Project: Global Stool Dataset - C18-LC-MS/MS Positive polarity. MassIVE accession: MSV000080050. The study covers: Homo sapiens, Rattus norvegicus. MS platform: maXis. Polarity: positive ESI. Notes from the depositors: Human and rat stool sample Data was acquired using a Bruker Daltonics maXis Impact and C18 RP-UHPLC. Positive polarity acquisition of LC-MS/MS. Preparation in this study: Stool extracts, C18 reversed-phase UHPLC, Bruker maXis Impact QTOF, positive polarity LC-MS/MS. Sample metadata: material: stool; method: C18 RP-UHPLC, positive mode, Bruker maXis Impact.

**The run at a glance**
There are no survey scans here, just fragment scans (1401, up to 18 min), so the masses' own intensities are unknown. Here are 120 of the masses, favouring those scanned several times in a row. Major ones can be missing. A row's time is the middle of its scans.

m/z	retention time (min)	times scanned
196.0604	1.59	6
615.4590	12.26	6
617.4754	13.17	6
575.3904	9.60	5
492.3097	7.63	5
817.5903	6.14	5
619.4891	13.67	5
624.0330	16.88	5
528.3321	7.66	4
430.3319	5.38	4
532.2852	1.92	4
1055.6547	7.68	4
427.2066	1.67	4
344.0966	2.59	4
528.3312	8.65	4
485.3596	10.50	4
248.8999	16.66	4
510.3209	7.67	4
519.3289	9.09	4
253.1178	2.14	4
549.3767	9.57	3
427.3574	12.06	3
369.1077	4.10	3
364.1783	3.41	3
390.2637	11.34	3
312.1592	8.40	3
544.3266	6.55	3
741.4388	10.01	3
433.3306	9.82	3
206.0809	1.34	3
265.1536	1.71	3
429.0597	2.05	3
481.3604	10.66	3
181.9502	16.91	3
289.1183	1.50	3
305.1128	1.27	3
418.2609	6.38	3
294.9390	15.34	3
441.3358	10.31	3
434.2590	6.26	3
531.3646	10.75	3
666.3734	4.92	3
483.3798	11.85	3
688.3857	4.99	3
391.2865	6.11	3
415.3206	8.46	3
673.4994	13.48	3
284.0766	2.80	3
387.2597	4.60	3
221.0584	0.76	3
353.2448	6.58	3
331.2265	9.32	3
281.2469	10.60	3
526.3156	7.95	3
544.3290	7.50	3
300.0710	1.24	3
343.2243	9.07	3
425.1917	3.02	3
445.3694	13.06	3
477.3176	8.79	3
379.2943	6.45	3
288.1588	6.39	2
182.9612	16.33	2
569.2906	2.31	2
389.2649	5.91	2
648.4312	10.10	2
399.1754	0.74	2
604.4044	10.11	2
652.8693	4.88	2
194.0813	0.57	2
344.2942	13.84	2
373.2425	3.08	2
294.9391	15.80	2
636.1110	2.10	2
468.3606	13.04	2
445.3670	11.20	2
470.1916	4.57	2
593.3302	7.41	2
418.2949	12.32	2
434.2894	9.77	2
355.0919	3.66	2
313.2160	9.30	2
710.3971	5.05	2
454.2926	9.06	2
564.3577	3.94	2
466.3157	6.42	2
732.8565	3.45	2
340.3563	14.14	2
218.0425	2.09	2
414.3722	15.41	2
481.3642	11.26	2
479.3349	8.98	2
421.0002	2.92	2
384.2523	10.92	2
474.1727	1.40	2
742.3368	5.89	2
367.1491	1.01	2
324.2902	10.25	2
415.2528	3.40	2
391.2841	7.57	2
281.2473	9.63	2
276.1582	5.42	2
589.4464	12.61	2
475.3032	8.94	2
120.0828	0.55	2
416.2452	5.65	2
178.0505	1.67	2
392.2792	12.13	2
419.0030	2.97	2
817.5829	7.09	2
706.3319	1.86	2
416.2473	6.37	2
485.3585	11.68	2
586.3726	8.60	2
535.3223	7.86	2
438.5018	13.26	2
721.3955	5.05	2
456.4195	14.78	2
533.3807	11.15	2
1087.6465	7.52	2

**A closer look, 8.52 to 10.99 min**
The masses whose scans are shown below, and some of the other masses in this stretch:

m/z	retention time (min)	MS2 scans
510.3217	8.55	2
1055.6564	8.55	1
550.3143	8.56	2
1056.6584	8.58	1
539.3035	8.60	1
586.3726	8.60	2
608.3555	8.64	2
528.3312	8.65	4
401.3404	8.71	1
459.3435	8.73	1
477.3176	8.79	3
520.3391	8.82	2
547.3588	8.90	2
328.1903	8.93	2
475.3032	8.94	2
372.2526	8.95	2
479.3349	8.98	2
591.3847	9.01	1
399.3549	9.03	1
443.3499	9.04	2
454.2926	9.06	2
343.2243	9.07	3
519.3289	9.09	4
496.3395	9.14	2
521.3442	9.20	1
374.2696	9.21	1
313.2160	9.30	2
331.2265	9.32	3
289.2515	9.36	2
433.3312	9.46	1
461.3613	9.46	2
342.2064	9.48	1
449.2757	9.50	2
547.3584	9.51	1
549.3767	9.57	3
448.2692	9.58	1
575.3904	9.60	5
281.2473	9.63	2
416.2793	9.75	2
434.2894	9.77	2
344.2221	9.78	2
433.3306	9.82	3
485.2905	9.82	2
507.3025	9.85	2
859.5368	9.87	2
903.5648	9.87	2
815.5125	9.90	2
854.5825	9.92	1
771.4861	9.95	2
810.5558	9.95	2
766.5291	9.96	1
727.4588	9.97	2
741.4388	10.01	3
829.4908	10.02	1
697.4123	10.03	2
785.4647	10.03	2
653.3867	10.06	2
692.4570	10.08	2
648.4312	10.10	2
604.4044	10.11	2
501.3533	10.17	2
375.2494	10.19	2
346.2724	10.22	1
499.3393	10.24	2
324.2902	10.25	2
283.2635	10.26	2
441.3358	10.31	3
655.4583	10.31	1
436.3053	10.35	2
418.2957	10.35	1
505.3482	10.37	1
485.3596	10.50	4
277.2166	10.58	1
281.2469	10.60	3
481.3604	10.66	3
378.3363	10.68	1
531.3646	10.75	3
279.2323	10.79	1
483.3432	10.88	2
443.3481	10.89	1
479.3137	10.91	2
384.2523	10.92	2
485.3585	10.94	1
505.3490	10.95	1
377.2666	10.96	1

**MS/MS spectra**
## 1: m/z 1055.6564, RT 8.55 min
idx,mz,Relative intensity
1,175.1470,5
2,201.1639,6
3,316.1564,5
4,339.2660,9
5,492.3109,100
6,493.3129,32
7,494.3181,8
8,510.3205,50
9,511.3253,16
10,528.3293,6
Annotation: The ion is C62H91N2O12+. Estimated probability 0.92.
Peak assignments:
- 175.1470 C13H19+
- 201.1639 C15H21+
- 510.3205 C31H44NO5+

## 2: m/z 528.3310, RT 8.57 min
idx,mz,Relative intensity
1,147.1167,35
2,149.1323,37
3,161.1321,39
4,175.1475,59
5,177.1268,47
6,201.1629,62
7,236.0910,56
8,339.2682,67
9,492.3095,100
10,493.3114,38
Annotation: C31H46NO6+; most likely C31H45NO6 as [M+H]+. No structure assigned. Estimated probability 0.97. Class: Steroids and steroid derivatives.
Peak assignments:
- 147.1167 C11H15+
- 149.1323 C11H17+
- 161.1321 C12H17+
- 175.1475 C13H19+
- 177.1268 C12H17O+
- 201.1629 C15H21+
- 236.0910 C12H14NO4+
- 339.2682 C24H35O+
- 492.3095 C31H42NO4+ (loss of 2 H2O)
Structure candidates for C31H45NO6 [M+H]+, most likely first:
- CC(CCC(=O)Nc1ccc(O)c(C(=O)O)c1)C1CCC2C3C(O)CC4CC(O)CCC4(C)C3CCC12C, p=0.40
- none of these, p=0.60

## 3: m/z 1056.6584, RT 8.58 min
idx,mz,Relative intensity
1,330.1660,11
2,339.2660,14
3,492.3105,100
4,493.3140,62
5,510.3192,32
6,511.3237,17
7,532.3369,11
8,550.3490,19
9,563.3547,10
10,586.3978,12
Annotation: Ion formula probably C62H91N2O12+. The selected precursor is its M+1 isotope peak. Estimated probability 0.88.

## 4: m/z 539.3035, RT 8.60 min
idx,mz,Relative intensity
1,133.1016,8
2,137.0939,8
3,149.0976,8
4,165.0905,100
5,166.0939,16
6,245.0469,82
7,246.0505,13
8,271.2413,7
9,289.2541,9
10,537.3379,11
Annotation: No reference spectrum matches. Formula: undetermined. Low-mass fragments fit 133.1016 C10H13+.

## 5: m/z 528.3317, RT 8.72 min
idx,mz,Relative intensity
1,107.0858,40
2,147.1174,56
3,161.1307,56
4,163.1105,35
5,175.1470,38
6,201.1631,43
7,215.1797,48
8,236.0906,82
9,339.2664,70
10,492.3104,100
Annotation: C31H46NO6+; most likely C31H45NO6 as [M+H]+. No structure assigned. Estimated probability 0.92. Class: Steroids and steroid derivatives.
Peak assignments:
- 107.0858 C8H11+
- 147.1174 C11H15+
- 161.1307 C12H17+
- 163.1105 C11H15O+
- 175.1470 C13H19+
- 201.1631 C15H21+
- 215.1797 C16H23+
- 236.0906 C12H14NO4+
- 339.2664 C24H35O+
- 492.3104 C31H42NO4+ (loss of 2 H2O)
Structure candidates for C31H45NO6 [M+H]+, most likely first:
- CC(CCC(=O)Nc1ccc(O)c(C(=O)O)c1)C1CCC2C3CCC4CC(O)CCC4(C)C3CC(O)C12C (in silico), p=0.18
- CC(CCC(=O)Nc1ccc(O)c(C(=O)O)c1)C1CCC2C3C(O)CC4CC(O)CCC4(C)C3CCC12C, p=0.06
- none of these, p=0.76

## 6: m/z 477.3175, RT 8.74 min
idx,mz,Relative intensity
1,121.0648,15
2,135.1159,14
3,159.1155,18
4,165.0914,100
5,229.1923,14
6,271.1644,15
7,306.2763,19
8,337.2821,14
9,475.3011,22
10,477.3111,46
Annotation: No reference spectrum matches. Formula: undetermined.

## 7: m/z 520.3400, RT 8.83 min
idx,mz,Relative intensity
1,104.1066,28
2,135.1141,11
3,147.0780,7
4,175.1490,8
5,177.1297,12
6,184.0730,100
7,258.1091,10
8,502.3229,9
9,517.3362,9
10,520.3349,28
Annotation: Level 3: LPC 18:2 | C26H50NO7P | [M+H]+. Double-bond position and branching are not determined.
Peak assignments:
- 104.1066 C5H14NO+
- 175.1490 C13H19+
- 184.0730 C5H15NO4P+
- 258.1091 C8H21NO6P+
- 520.3349 precursor

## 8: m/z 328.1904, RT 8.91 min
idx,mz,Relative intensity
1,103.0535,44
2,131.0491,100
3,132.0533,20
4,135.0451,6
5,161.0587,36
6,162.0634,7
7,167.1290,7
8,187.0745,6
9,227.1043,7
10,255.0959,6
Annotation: The ion is C20H26NO3+. Estimated probability 1.00. Class: Benzodioxoles.
Peak assignments:
- 103.0535 C8H7+
- 131.0491 C9H7O+
- 135.0451 C8H7O2+
- 161.0587 C10H9O2+
- 187.0745 C12H11O2+
- 227.1043 C15H15O2+

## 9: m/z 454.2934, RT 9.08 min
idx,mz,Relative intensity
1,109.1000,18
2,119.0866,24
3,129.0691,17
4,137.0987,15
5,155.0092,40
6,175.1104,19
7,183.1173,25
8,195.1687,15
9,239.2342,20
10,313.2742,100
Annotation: Fragments are those of a lysophosphatidylethanolamine. Mass fits LPE 16:0, C21H44NO7P, as [M+H]+.
Peak assignments:
- 109.1000 C8H13+
- 129.0691 C10H9+
- 155.0092 C3H8O5P+
- 175.1104 C12H15O+
- 183.1173 C14H15+
- 239.2342 C16H31O+
- 313.2742 C19H37O3+

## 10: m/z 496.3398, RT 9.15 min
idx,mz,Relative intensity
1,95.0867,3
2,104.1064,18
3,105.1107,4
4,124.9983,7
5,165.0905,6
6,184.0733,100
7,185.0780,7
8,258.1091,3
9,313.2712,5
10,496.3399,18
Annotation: LPC 16:0, C24H50NO7P, [M+H]+; lysophosphatidylcholine by its class-specific fragments.
Peak assignments:
- 104.1064 C5H14NO+
- 124.9983 C2H6O4P+
- 165.0905 C10H13O2+
- 184.0733 C5H15NO4P+
- 313.2712 C19H37O3+
- 496.3399 precursor

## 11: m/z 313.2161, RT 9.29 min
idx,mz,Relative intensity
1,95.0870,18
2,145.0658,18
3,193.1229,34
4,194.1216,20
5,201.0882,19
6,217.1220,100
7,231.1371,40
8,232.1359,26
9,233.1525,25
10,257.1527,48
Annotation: The ion is C21H29O2+. Estimated probability 0.95.
Peak assignments:
- 193.1229 C12H17O2+
- 217.1220 C14H17O2+ (loss of C7H12)
- 231.1371 C15H19O2+ (loss of C6H10)
- 233.1525 C15H21O2+ (loss of C6H8)
- 257.1527 C17H21O2+ (loss of C4H8)
Structure candidates for C21H30O3 [M+H-H2O]+, most likely first:
- 11-Hydroxy-THC, CCCCCc1cc(O)c2c(c1)OC(C)(C)C1CCC(CO)=CC21, p=0.30
- 7-Hydroxycannabidiol, C=C(C)C1CCC(CO)=CC1c1c(O)cc(CCCCC)cc1O, p=0.14
- Cannabielsoin, C=C(C)C1CCC(C)(O)C2Oc3cc(CCCCC)cc(O)c3C12, p=0.12
- 6beta-hydroxycannabidiol, C=C(C)C1CC(O)C(C)=CC1c1c(O)cc(CCCCC)cc1O, p=0.09
- CCCCCc1cc(O)c2c(c1)OC(C)(CC(O)C=C(C)C)C=C2, p=0.06
- none of these, p=0.29

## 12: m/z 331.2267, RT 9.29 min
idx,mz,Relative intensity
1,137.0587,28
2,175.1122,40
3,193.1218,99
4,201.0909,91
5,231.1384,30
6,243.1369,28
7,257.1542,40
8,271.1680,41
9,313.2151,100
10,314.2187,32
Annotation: The ion is C21H31O3+. Estimated probability 1.00.
Peak assignments:
- 137.0587 C8H9O2+
- 175.1122 C12H15O+
- 193.1218 C12H17O2+
- 201.0909 C13H13O2+
- 231.1384 C15H19O2+
- 243.1369 C16H19O2+ (loss of C5H12O)
- 257.1542 C17H21O2+ (loss of C4H10O)
- 271.1680 C18H23O2+ (loss of C3H8O)
- 313.2151 C21H29O2+ (loss of H2O)

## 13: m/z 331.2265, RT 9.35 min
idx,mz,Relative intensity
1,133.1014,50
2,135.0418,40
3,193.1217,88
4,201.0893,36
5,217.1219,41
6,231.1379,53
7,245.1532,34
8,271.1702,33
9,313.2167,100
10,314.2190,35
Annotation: The ion is C21H31O3+. Estimated probability 0.99.
Peak assignments:
- 133.1014 C10H13+
- 193.1217 C12H17O2+
- 201.0893 C13H13O2+
- 217.1219 C14H17O2+
- 231.1379 C15H19O2+
- 245.1532 C16H21O2+ (loss of C5H10O)
- 271.1702 C18H23O2+ (loss of C3H8O)
- 313.2167 C21H29O2+ (loss of H2O)

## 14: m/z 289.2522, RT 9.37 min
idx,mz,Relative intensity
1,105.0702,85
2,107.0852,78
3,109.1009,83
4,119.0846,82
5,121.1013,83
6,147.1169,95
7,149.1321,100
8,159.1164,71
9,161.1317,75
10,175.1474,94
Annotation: The ion is C20H33O+. Estimated probability 1.00.
Peak assignments:
- 105.0702 C8H9+
- 107.0852 C8H11+
- 109.1009 C8H13+
- 119.0846 C9H11+
- 121.1013 C9H13+
- 147.1169 C11H15+
- 149.1321 C11H17+
- 159.1164 C12H15+
- 161.1317 C12H17+
- 175.1474 C13H19+

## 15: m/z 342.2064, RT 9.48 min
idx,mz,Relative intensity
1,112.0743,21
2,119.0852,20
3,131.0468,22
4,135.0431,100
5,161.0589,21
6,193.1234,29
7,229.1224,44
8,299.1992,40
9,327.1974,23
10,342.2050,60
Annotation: Ion formula probably C21H28NO3+. Estimated probability 0.77.
Peak assignments:
- 112.0743 C6H10NO+
- 119.0852 C9H11+
- 135.0431 C8H7O2+
- 161.0589 C10H9O2+
- 193.1234 C12H17O2+
- 229.1224 C15H17O2+
- 299.1992 C20H27O2+ (loss of HNCO)
- 342.2050 precursor

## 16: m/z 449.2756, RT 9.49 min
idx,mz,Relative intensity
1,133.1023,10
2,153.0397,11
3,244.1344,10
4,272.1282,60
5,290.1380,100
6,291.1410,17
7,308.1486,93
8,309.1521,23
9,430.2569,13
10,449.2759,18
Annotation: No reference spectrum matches. Candidate ion formulas, none certain: C23H37N4O5+ 0.17.

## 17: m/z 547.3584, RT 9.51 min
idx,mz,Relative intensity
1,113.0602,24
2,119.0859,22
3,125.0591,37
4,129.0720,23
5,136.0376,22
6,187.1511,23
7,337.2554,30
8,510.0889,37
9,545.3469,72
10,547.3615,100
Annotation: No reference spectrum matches. Formula: undetermined. Low-mass fragments fit 119.0859 C9H11+.

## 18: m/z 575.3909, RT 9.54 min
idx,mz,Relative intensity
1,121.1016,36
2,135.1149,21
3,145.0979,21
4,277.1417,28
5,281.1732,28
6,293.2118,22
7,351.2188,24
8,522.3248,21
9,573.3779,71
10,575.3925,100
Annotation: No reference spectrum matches. Formula: undetermined. Low-mass fragments fit 121.1016 C9H13+.

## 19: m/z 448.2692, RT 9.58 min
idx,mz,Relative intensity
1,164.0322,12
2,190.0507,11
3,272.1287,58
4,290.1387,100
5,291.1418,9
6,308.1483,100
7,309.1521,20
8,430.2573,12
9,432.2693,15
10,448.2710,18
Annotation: Ion formula probably C25H38NO6+. Estimated probability 0.53.
Peak assignments:
- 190.0507 C10H8NO3+
- 272.1287 C16H18NO3+
- 290.1387 C16H20NO4+
- 308.1483 C16H22NO5+
- 430.2573 C25H36NO5+ (loss of H2O)
- 448.2710 precursor

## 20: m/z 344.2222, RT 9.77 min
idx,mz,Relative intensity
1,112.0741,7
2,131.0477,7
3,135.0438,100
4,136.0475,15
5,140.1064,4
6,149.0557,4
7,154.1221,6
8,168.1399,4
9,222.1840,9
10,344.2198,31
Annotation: Level 3: C21H29NO3 | [M+H]+ | Piperolein B or isomer | O=C(CCCCCCC=Cc1ccc2c(c1)OCO2)N1CCCCC1. Class: Organoheterocyclic compounds > Benzodioxoles.
Peak assignments:
- 112.0741 C6H10NO+
- 131.0477 C9H7O+
- 135.0438 C8H7O2+
- 140.1064 C8H14NO+
- 154.1221 C9H16NO+
- 222.1840 C14H24NO+
- 344.2198 precursor

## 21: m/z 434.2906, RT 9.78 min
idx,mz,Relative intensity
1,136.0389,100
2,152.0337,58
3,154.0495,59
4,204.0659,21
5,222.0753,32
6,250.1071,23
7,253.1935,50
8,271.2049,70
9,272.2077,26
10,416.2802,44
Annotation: The ion is C25H40NO5+. Estimated probability 0.97.
Peak assignments:
- 136.0389 C7H6NO2+
- 152.0337 C7H6NO3+
- 154.0495 C7H8NO3+
- 204.0659 C11H10NO3+
- 222.0753 C11H12NO4+
- 250.1071 C13H16NO4+
- 253.1935 C19H25+
- 271.2049 C19H27O+
- 416.2802 C25H38NO4+ (loss of H2O)

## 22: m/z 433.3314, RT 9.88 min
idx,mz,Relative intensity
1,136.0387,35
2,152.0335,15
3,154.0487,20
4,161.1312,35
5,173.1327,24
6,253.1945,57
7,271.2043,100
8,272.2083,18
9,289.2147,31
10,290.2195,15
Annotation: C27H45O4+; most likely C27H44O4 as [M+H]+. No structure assigned. Estimated probability 0.95.
Peak assignments:
- 161.1312 C12H17+
- 173.1327 C13H17+
- 271.2043 C19H27O+
- 289.2147 C19H29O2+
Structure candidates for C27H44O4 [M+H]+, most likely first:
- Gitogenin, CC1CCC2(OC1)OC1CC3C4CCC5CC(O)C(O)CC5(C)C4CCC3(C)C1C2C, p=0.18
- 5beta-spirostan-1beta,3alpha-diol, CC1CCC2(OC1)OC1CC3C4CCC5CC(O)CC(O)C5(C)C4CCC3(C)C1C2C, p=0.08
- Rockogenin, CC1CCC2(OC1)OC1CC3C4CCC5CC(O)CCC5(C)C4CC(O)C3(C)C1C2C, p=0.06
- CC1CCC2(OC1)OC1CC3C4CCC5C(O)C(O)CCC5(C)C4CCC3(C)C1C2C, p=0.05
- Chlorogenin, CC1CCC2(OC1)OC1CC3C4CC(O)C5CC(O)CCC5(C)C4CCC3(C)C1C2C, p=0.04
- none of these, p=0.59

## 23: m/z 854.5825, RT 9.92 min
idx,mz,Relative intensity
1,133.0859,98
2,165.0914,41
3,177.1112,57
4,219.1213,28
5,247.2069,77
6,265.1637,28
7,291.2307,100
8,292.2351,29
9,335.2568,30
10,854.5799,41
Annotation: Ion formula probably C43H84NO15+. Estimated probability 0.74. Class: Phenol ethers.
Peak assignments:
- 133.0859 C6H13O3+
- 165.0914 C10H13O2+
- 177.1112 C8H17O4+
- 219.1213 C10H19O5+
- 247.2069 C17H27O+
- 265.1637 C12H25O6+
- 291.2307 C19H31O2+
- 335.2568 C21H35O3+
- 854.5799 precursor

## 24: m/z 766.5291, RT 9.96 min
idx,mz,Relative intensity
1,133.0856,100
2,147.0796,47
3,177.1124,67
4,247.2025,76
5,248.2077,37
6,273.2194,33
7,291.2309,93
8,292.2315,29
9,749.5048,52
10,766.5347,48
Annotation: Ion formula probably C39H76NO13+. Estimated probability 0.62.
Peak assignments:
- 133.0856 C6H13O3+
- 147.0796 C10H11O+
- 177.1124 C8H17O4+
- 273.2194 C19H29O+
- 291.2309 C19H31O2+
- 749.5048 C39H73O13+ (loss of NH3)
- 766.5347 precursor

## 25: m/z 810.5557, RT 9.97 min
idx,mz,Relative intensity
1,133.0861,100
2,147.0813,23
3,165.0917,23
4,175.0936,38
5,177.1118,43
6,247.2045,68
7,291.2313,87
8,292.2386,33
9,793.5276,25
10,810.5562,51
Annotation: Ion formula probably C41H80NO14+. Estimated probability 0.53.
Peak assignments:
- 133.0861 C6H13O3+
- 147.0813 C10H11O+
- 165.0917 C10H13O2+
- 177.1118 C8H17O4+
- 247.2045 C17H27O+
- 291.2313 C19H31O2+
- 793.5276 C41H77O14+ (loss of NH3)

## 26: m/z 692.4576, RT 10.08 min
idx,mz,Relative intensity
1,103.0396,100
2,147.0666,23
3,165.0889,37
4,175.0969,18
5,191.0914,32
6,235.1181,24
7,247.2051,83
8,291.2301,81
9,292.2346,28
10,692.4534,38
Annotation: The ion is C35H66NO12+. Estimated probability 0.99.
Peak assignments:
- 103.0396 C4H7O3+
- 175.0969 C8H15O4+
- 191.0914 C8H15O5+
- 235.1181 C10H19O6+
- 247.2051 C17H27O+
- 291.2301 C19H31O2+
- 692.4534 precursor

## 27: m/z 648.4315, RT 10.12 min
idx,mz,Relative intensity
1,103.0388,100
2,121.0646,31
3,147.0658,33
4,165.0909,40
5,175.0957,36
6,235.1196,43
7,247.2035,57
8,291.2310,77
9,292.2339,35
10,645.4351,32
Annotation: The ion is C33H62NO11+. Estimated probability 0.99.
Peak assignments:
- 103.0388 C4H7O3+
- 121.0646 C8H9O+
- 147.0658 C6H11O4+
- 165.0909 C10H13O2+
- 175.0957 C8H15O4+
- 247.2035 C17H27O+
- 291.2310 C19H31O2+

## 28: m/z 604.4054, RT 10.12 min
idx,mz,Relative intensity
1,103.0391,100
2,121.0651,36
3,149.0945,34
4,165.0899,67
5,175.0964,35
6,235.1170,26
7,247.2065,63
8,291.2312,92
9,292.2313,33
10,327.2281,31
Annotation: The ion is C31H58NO10+. Estimated probability 0.98.
Peak assignments:
- 103.0391 C4H7O3+
- 121.0651 C8H9O+
- 149.0945 C10H13O+
- 165.0899 C10H13O2+
- 175.0964 C8H15O4+
- 235.1170 C10H19O6+
- 247.2065 C17H27O+
- 291.2312 C19H31O2+
- 327.2281 C22H31O2+

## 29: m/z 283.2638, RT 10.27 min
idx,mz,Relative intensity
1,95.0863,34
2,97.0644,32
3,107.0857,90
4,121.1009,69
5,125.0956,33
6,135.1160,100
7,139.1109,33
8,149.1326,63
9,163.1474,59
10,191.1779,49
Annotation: Ion formula probably C18H35O2+. Another ion of the same compound would help confirm this. Estimated probability 0.82.
Peak assignments:
- 95.0863 C7H11+
- 97.0644 C6H9O+
- 107.0857 C8H11+
- 121.1009 C9H13+
- 125.0956 C8H13O+
- 135.1160 C10H15+
- 139.1109 C9H15O+
- 149.1326 C11H17+

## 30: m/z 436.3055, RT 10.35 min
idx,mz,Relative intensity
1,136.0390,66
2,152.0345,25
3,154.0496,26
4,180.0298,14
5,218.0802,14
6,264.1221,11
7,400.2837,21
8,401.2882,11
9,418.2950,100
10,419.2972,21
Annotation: The ion is C25H42NO5+. Estimated probability 1.00. Class: Benzene and substituted derivatives.
Peak assignments:
- 136.0390 C7H6NO2+
- 152.0345 C7H6NO3+
- 154.0496 C7H8NO3+
- 180.0298 C8H6NO4+
- 218.0802 C12H12NO3+
- 264.1221 C14H18NO4+
- 400.2837 C25H38NO3+ (loss of 2 H2O)
- 418.2950 C25H40NO4+ (loss of H2O)

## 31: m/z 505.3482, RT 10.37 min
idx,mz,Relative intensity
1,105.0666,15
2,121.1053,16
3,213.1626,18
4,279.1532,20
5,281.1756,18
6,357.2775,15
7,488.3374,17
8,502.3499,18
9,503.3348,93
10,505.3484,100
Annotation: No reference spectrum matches. Candidate ion formulas, none certain: C25H49N2O8+ 0.10.

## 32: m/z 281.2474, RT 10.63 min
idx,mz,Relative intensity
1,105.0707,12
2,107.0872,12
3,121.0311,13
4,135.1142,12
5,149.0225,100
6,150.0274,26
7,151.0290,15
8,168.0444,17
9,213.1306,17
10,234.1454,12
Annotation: Ion formula probably C18H33O2+. Much of the strong signal is not assigned to this ion.

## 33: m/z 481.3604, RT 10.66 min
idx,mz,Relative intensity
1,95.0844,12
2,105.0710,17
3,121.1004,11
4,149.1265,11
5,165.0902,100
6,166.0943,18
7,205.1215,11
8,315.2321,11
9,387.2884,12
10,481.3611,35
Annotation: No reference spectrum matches. Formula: undetermined.

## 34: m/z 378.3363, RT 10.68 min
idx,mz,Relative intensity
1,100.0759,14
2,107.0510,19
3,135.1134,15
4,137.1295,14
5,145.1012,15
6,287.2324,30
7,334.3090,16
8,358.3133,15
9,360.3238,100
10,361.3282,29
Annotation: Ion formula probably C24H44NO2+.

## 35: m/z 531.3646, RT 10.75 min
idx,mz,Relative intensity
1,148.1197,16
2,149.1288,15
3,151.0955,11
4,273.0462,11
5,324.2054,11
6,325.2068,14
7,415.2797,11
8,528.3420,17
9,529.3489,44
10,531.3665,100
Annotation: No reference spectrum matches. Formula: undetermined.

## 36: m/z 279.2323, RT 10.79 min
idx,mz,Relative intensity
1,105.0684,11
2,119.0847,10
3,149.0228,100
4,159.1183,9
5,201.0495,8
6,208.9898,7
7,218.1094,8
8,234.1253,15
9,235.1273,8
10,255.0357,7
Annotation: Ion formula probably C18H31O2+. Much of the strong signal is not assigned to this ion.

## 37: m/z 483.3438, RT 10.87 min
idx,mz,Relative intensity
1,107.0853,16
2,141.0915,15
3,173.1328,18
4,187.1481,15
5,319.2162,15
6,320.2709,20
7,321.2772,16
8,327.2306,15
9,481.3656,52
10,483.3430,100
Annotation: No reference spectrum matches. Formula: undetermined. Low-mass fragments fit 173.1328 C13H17+, 141.0915 C8H13O2+, 107.0853 C8H11+.

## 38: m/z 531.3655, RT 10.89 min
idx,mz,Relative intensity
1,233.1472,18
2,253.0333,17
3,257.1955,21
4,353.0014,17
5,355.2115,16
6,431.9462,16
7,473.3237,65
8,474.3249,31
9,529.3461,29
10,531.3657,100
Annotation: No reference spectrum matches. Formula: undetermined.

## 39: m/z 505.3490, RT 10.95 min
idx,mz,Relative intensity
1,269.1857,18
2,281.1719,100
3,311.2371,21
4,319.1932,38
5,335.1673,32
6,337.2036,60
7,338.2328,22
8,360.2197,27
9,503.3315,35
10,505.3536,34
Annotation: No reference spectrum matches. Formula: undetermined.

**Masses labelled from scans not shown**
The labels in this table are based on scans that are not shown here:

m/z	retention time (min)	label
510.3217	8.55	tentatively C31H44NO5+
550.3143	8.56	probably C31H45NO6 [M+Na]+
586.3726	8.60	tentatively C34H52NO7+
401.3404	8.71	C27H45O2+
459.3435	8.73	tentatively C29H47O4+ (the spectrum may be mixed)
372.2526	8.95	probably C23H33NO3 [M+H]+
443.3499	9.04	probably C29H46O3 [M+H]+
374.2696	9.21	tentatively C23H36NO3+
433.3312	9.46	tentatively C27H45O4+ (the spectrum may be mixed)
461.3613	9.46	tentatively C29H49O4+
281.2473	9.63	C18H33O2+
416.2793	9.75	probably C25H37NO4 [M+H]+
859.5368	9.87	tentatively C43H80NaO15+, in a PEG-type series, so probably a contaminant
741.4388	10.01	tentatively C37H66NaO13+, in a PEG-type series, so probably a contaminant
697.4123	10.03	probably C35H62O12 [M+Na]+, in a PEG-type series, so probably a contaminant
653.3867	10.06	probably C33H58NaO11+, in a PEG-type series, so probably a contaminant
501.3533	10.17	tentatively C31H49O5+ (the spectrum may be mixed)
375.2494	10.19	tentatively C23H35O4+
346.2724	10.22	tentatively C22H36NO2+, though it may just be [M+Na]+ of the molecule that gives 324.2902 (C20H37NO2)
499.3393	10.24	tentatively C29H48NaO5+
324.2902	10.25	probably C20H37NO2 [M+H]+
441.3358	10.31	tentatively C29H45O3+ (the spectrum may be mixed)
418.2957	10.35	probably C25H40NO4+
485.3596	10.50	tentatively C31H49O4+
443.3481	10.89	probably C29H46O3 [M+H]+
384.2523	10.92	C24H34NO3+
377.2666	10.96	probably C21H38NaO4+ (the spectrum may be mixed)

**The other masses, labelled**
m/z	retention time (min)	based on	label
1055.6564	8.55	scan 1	C62H91N2O12+
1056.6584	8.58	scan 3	perhaps an isotope peak of C62H91N2O12+
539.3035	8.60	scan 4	unlabelled
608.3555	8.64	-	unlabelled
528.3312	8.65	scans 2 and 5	probably C31H45NO6 [M+H]+
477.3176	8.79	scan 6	unlabelled
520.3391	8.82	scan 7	LPC 18:2, C26H50NO7P [M+H]+
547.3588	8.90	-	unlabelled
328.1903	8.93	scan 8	C20H26NO3+
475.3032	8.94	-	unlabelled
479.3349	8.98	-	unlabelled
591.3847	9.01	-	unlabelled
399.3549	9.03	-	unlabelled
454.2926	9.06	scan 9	LPE 16:0, C21H44NO7P [M+H]+
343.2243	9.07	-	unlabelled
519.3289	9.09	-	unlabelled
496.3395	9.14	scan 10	LPC 16:0, C24H50NO7P [M+H]+
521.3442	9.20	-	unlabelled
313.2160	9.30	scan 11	C21H29O2+
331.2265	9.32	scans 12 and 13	C21H31O3+
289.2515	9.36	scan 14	C20H33O+
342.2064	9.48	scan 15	tentatively C21H28NO3+
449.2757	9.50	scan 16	unlabelled
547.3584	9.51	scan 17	unlabelled
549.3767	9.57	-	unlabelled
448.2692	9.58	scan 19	tentatively C25H38NO6+
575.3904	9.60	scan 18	unlabelled
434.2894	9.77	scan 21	C25H40NO5+
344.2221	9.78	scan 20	tentatively Piperolein B or an isomer, C21H29NO3 [M+H]+
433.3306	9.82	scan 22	probably C27H44O4 [M+H]+
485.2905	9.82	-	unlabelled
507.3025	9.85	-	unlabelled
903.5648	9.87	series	likely an ethoxylated polymer, in a series with steps of C2H4O
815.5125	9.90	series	likely an ethoxylated polymer, in a series with steps of C2H4O
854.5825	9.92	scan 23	tentatively C43H84NO15+
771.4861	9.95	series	likely an ethoxylated polymer, in a series with steps of C2H4O
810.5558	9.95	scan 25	tentatively C41H80NO14+
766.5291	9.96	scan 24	tentatively C39H76NO13+
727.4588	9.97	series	likely an ethoxylated polymer, in a series with steps of C2H4O
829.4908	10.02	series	likely an ethoxylated polymer, in a series with steps of C2H4O
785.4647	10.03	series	likely an ethoxylated polymer, in a series with steps of C2H4O
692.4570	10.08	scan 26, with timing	probably [M+NH4]+ of the molecule that gives 697.4123 (C35H62O12), in a PEG-type series, so probably a contaminant
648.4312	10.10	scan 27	C33H62NO11+
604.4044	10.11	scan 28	C31H58NO10+
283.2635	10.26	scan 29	tentatively C18H35O2+
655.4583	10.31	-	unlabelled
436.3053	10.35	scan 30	C25H42NO5+
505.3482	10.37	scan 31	unlabelled
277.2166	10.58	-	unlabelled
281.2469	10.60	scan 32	tentatively C18H33O2+ (the spectrum may be mixed)
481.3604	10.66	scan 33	unlabelled
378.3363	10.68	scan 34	tentatively C24H44NO2+
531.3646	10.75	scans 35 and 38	unlabelled
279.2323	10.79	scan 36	tentatively C18H31O2+ (the spectrum may be mixed)
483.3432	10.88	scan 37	unlabelled
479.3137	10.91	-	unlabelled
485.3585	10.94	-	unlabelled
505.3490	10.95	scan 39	unlabelled

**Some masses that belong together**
- At 10.03 min, 2 masses probably come from one molecule, C35H62O12, in a PEG-type series, so probably a contaminant: 697.4123 [M+Na]+ and 692.4570 [M+NH4]+.